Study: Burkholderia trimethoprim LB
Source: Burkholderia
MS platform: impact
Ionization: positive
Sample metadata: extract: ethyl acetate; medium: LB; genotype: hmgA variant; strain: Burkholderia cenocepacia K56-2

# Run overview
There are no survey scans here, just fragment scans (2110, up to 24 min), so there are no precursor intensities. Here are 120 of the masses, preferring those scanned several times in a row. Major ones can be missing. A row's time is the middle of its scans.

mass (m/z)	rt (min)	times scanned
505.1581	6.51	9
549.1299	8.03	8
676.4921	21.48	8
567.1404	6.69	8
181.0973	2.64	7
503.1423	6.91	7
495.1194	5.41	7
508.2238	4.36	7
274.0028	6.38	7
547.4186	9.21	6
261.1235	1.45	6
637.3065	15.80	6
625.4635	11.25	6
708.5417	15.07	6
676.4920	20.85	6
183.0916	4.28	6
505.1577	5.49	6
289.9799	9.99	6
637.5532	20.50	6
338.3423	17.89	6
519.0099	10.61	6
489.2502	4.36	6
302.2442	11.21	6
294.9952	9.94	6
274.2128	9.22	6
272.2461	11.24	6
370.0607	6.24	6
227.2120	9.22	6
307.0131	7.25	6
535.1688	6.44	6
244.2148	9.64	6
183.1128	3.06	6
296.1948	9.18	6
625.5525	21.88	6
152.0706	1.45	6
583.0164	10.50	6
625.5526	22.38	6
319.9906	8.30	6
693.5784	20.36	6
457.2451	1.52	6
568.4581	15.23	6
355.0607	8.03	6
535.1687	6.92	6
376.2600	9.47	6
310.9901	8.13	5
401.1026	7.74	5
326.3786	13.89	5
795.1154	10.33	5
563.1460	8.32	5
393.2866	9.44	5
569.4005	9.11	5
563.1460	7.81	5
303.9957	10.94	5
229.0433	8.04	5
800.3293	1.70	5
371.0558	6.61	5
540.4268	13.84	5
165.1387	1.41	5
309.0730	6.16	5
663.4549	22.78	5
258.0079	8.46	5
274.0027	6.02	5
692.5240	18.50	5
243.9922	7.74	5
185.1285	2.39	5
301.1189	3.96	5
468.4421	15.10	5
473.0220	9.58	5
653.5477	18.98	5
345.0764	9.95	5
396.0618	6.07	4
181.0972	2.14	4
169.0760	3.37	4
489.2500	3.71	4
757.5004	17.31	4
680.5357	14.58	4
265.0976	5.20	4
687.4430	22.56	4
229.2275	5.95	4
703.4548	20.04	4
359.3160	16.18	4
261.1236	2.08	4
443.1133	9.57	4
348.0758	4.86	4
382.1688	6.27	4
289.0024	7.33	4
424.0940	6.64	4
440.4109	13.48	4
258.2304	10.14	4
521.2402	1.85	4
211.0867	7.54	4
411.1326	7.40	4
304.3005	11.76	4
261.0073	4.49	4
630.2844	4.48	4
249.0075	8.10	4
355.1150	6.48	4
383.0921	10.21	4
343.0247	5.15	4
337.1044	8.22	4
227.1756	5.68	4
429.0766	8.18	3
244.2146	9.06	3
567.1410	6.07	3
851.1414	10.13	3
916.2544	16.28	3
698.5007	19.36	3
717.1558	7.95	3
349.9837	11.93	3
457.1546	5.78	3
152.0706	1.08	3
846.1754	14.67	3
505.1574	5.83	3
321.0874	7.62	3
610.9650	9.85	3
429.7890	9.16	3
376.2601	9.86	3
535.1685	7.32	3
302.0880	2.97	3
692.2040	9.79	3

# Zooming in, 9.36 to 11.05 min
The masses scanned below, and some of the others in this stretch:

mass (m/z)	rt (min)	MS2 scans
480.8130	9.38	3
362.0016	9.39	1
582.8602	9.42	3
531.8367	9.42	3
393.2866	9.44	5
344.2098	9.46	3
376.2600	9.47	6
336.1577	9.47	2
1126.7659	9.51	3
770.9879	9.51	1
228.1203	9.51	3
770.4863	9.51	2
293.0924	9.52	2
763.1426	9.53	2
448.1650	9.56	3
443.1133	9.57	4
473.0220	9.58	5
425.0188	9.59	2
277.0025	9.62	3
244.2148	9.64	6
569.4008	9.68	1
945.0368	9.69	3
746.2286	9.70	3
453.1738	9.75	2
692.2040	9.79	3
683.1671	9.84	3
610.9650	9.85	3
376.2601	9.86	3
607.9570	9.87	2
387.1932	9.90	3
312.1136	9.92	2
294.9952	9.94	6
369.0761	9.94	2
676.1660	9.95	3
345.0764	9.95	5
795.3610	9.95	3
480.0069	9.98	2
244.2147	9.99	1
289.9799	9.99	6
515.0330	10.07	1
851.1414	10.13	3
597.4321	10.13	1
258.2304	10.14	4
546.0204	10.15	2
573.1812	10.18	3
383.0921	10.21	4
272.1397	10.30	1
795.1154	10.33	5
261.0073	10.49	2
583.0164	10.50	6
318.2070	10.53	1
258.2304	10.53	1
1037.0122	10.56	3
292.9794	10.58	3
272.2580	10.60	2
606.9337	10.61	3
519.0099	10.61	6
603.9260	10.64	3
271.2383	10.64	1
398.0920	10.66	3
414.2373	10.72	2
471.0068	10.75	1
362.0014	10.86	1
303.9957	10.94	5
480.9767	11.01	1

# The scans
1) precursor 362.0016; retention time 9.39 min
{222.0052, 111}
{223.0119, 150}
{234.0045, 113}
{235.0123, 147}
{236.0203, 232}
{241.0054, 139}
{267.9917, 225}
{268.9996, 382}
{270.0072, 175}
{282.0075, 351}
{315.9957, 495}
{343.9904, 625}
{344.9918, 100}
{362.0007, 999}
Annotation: Likely metal adduct ion.

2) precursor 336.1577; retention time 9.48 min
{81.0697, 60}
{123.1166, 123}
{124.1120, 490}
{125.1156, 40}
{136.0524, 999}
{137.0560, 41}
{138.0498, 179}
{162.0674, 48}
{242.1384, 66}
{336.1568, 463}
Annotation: Best ion formula, uncertain: C15H27ClNO5+.
Peak assignments:
  81.0697: C6H9+
  123.1166: C9H15+
  124.1120: C8H14N+
  136.0524: C5H11ClNO+
  162.0674: C7H13ClNO+
  242.1384: C12H20NO4+ loss of C3H7ClO
  336.1568: C15H27ClNO5+ (precursor)
Possible structures for C15H26ClNO5 [M+H]+ (probability):
  15% CC1(C)CC(OC(=O)CCC(=O)O)CC(C)(C)N1OCCCl (in silico)
  85% other

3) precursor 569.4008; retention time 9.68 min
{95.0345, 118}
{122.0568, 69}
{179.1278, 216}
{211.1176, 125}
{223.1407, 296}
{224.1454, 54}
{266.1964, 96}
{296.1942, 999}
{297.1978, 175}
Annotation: Best ion formula, uncertain: C26H54N6NaO6+.
Peak assignments:
  179.1278: C8H19O4+
  211.1176: C8H19O6+
  296.1942: C13H27N3NaO3+

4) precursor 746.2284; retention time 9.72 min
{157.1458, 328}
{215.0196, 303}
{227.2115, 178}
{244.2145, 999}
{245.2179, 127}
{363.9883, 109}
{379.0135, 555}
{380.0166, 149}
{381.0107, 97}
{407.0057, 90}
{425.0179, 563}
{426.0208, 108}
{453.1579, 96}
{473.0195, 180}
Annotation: No annotation.

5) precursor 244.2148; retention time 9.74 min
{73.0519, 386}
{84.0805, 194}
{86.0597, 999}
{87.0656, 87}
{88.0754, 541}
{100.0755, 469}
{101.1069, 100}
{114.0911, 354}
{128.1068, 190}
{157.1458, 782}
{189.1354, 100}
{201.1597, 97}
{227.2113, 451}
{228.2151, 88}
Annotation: Small ions: 101.1069 C5H13N2+.

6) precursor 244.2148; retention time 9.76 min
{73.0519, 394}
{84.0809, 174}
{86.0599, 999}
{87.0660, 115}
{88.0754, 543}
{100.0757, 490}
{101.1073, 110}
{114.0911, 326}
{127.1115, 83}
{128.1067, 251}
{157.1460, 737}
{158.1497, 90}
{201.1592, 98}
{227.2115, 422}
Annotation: Small ions: 101.1073 C5H13N2+.

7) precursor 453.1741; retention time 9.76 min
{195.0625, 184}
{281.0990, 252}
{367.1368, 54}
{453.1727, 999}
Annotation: Tentatively CC1CC(=O)OC(C)CC(=O)OC(C)CC(=O)OC(C)CC(=O)OC(C)CC(=O)O1 (C20H30O10, [M+Na]+).
Peak assignments:
  195.0625: C8H12NaO4+
  281.0990: C12H18NaO6+
  453.1727: C20H30NaO10+ (precursor)
Possible structures for C20H30O10 [M+Na]+ (probability):
  51% CC1CC(=O)OC(C)CC(=O)OC(C)CC(=O)OC(C)CC(=O)OC(C)CC(=O)O1
  4% CCC1OC(=O)C(CC)OC(=O)C(CC)OC(=O)C(CC)OC(=O)C(CC)OC1=O
  45% other

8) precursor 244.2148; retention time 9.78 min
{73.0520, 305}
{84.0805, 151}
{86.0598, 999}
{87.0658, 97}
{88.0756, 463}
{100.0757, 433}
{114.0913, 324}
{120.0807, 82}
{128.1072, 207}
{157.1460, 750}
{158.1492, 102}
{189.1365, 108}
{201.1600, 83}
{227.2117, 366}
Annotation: Unknown.

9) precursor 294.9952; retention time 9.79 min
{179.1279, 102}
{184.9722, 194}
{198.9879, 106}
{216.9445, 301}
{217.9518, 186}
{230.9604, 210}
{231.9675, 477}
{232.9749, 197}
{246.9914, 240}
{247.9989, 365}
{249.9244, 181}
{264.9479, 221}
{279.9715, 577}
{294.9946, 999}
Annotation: Likely inorganic or metal-containing ion.

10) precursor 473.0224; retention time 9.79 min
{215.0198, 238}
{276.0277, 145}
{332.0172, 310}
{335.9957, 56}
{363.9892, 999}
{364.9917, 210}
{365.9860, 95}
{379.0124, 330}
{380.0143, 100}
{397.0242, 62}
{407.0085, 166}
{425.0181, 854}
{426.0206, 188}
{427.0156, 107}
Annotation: Likely iron adduct ion: FeC14H20NO12Na+.

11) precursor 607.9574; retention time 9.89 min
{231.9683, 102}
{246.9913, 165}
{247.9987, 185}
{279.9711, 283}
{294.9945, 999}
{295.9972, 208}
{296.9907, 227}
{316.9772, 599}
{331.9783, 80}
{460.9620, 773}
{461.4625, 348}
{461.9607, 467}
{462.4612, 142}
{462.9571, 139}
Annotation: Likely inorganic or metal-containing ion.

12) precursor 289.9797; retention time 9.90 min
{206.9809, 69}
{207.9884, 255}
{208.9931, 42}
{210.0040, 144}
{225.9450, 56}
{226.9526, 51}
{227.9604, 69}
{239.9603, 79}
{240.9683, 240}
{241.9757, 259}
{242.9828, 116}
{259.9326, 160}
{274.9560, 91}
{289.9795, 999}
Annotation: Likely inorganic or metal-containing ion.

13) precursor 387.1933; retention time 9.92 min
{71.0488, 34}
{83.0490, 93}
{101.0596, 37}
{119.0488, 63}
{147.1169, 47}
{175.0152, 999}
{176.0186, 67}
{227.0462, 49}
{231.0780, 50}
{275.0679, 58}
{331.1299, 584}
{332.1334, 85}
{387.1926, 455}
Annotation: Best ion formula, uncertain: C19H32O6P+.
Peak assignments:
  83.0490: C5H7O+
  119.0488: C8H7O+
  147.1169: C11H15+
  175.0152: C6H8O4P+
  227.0462: C10H12O4P+
  231.0780: C10H16O4P+
  275.0679: C11H16O6P+
  331.1299: C15H24O6P+ loss of C4H8
  387.1926: C19H32O6P+ (precursor)
Possible structures for C19H31O6P [M+H]+ (probability):
  18% CC(C)(C)c1ccc(OP2(=O)OCC(CO)(CO)CO2)c(C(C)(C)C)c1 (in silico)
  82% other

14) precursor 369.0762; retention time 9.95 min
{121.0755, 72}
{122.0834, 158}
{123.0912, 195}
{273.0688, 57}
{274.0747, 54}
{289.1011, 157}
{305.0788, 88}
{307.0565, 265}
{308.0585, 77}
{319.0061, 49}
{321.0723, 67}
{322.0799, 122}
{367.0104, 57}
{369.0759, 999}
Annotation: Candidate ion formulas, none certain: C15H17N2O7S+ 0.37. Losses from the precursor: CH4S to 321.0723. Small ions: 123.0912 C7H11N2+, 121.0755 C7H9N2+.

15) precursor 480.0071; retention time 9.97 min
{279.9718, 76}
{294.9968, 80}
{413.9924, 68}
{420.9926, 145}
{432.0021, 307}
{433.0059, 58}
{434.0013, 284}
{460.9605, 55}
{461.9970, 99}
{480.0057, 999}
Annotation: Likely metal adduct ion.

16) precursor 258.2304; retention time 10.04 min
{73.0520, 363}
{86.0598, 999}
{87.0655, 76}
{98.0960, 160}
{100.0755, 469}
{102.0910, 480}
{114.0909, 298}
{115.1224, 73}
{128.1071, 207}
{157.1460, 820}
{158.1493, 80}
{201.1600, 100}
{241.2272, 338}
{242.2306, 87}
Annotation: No annotation.

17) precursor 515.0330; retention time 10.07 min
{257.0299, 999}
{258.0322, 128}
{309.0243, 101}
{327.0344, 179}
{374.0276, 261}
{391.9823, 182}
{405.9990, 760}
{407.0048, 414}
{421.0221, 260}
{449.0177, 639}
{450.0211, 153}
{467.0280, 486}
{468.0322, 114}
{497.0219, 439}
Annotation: Losses from the precursor: H2O to 497.0219, CH4S to 467.0280.

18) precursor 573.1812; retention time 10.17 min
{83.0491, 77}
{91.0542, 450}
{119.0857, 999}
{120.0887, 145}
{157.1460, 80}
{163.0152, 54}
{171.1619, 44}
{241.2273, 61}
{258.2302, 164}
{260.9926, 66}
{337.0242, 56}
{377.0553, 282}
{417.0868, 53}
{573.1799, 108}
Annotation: Small ions: 119.0857 C9H11+, 91.0542 C7H7+, 83.0491 C5H7O+. Often a marker: 91.0542 (benzyl or tropylium); isomers are possible.

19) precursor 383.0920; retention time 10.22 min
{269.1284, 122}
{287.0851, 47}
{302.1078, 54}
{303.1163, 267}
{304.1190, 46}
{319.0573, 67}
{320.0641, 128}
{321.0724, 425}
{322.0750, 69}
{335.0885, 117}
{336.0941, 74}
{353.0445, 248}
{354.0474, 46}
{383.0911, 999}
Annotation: Losses from the precursor: CH4S to 335.0885.

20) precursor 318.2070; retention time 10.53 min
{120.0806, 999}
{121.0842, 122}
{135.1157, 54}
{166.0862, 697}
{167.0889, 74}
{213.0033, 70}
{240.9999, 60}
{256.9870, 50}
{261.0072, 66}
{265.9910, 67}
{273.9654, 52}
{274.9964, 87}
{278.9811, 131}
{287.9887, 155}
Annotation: Best ion formula, uncertain: C19H28NO3+. The call may need more than this one scan.
Peak assignments:
  120.0806: C8H10N+
  135.1157: C10H15+
  166.0862: C9H12NO2+

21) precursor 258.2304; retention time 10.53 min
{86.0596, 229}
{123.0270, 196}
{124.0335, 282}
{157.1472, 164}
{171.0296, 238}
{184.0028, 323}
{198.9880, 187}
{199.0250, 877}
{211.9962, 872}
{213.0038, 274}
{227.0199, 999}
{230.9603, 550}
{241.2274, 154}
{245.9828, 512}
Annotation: No annotation.

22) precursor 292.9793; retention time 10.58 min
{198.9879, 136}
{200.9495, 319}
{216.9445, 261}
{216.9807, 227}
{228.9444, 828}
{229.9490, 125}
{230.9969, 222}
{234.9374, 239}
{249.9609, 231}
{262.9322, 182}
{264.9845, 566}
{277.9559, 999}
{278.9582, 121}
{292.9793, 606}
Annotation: Likely inorganic or metal-containing ion.

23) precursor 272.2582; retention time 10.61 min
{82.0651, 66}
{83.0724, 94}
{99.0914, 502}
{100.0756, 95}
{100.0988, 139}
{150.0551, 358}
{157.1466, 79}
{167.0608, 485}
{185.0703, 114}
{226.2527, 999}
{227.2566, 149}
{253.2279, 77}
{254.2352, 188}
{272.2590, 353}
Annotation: Ion C16H34NO2+, likely [M+H]+ of C16H33NO2; structure open. Some main peaks are unassigned, so the spectrum may be mixed.

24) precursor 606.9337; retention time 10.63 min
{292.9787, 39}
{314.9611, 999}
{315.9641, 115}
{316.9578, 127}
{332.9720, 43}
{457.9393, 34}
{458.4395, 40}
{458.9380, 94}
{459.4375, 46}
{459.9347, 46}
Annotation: Likely inorganic or metal-containing ion.

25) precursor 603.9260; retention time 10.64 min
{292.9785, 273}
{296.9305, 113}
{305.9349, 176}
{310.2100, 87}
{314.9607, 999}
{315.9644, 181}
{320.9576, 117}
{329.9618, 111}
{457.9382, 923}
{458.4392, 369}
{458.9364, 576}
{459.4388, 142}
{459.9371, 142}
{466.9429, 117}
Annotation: Likely inorganic or metal-containing ion.

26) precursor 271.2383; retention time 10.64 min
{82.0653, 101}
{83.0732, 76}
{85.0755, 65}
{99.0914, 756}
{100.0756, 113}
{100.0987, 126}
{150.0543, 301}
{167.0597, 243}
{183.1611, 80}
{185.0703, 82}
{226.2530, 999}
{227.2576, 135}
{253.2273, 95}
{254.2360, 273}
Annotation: Best ion formula, uncertain: C15H31N2O2+. Some main peaks are unassigned, so the spectrum may be mixed.

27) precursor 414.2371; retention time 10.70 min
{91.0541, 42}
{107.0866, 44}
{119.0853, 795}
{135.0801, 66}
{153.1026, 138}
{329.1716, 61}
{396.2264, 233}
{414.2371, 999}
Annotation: Ion C21H33N3NaO4+, likely [M+Na]+ of C21H33N3O4; structure open. Class: Benzene and substituted derivatives. This ion alone may not settle the call.
Peak assignments:
  91.0541: C7H7+
  119.0853: C9H11+
  135.0801: C9H11O+
  153.1026: C8H13N2O+
  329.1716: C18H26NaO4+ loss of C3H7N3
  396.2264: C21H31N3NaO3+ loss of H2O
  414.2371: C21H33N3NaO4+ (precursor)

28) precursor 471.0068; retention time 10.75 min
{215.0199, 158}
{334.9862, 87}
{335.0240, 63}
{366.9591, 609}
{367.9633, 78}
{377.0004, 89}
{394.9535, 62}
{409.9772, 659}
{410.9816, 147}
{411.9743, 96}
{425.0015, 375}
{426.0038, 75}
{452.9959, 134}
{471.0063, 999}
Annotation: Likely inorganic or metal-containing ion.

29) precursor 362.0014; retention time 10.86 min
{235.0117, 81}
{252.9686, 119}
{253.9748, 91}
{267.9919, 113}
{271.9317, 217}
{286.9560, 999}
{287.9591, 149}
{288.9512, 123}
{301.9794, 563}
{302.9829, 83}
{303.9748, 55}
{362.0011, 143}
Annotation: Likely inorganic or metal-containing ion.

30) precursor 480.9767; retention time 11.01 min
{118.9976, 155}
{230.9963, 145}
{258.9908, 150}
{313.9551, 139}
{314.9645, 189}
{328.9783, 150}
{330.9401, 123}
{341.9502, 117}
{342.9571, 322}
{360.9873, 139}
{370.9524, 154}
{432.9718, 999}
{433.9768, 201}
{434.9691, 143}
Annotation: Likely inorganic or metal-containing ion.

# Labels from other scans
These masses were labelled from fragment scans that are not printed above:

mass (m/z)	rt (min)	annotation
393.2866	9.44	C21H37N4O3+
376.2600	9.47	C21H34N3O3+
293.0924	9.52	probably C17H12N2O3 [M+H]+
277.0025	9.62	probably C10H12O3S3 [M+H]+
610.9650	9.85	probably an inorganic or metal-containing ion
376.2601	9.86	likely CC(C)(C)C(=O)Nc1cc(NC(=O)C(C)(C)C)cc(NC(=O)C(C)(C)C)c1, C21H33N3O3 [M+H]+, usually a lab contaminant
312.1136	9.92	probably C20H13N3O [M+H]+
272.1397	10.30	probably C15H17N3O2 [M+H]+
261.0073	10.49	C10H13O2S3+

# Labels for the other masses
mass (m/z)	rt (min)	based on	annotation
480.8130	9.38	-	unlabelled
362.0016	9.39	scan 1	probably a metal adduct ion
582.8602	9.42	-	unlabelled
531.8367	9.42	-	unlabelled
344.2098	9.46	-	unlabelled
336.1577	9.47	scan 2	tentatively C15H27ClNO5+
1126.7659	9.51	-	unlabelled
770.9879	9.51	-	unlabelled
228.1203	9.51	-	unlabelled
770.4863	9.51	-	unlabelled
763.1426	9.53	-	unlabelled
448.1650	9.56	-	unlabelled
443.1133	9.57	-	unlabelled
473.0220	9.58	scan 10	probably an iron adduct ion
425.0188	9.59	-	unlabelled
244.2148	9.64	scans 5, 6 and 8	unlabelled
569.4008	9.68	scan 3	tentatively C26H54N6NaO6+
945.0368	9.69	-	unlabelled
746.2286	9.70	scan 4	unlabelled
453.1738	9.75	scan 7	tentatively CC1CC(=O)OC(C)CC(=O)OC(C)CC(=O)OC(C)CC(=O)OC(C)CC(=O)O1, C20H30O10 [M+Na]+, usually a lab contaminant
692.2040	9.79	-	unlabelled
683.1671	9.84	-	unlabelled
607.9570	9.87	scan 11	probably an inorganic or metal-containing ion
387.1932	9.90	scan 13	tentatively C19H32O6P+
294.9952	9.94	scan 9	probably an inorganic or metal-containing ion
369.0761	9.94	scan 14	unlabelled
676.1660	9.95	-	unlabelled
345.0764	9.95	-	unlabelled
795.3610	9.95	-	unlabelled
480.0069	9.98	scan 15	probably a metal adduct ion
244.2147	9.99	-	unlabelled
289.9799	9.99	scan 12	probably an inorganic or metal-containing ion
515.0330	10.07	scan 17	unlabelled
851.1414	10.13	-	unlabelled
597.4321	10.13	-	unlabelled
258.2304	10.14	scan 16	unlabelled
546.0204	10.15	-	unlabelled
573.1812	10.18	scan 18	unlabelled
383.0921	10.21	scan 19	unlabelled
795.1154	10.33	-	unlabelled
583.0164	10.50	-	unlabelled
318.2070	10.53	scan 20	tentatively C19H28NO3+
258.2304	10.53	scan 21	unlabelled
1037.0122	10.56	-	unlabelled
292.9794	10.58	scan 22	probably an inorganic or metal-containing ion
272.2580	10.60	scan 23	probably C16H33NO2 [M+H]+ (the spectrum may be mixed)
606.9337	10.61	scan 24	probably an inorganic or metal-containing ion
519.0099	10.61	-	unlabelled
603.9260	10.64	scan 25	probably an inorganic or metal-containing ion
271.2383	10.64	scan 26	tentatively C15H31N2O2+ (the spectrum may be mixed)
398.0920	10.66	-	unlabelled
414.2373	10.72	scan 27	probably C21H33N3O4 [M+Na]+
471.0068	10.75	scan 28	probably an inorganic or metal-containing ion
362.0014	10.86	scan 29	probably an inorganic or metal-containing ion
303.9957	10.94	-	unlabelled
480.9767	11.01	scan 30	probably an inorganic or metal-containing ion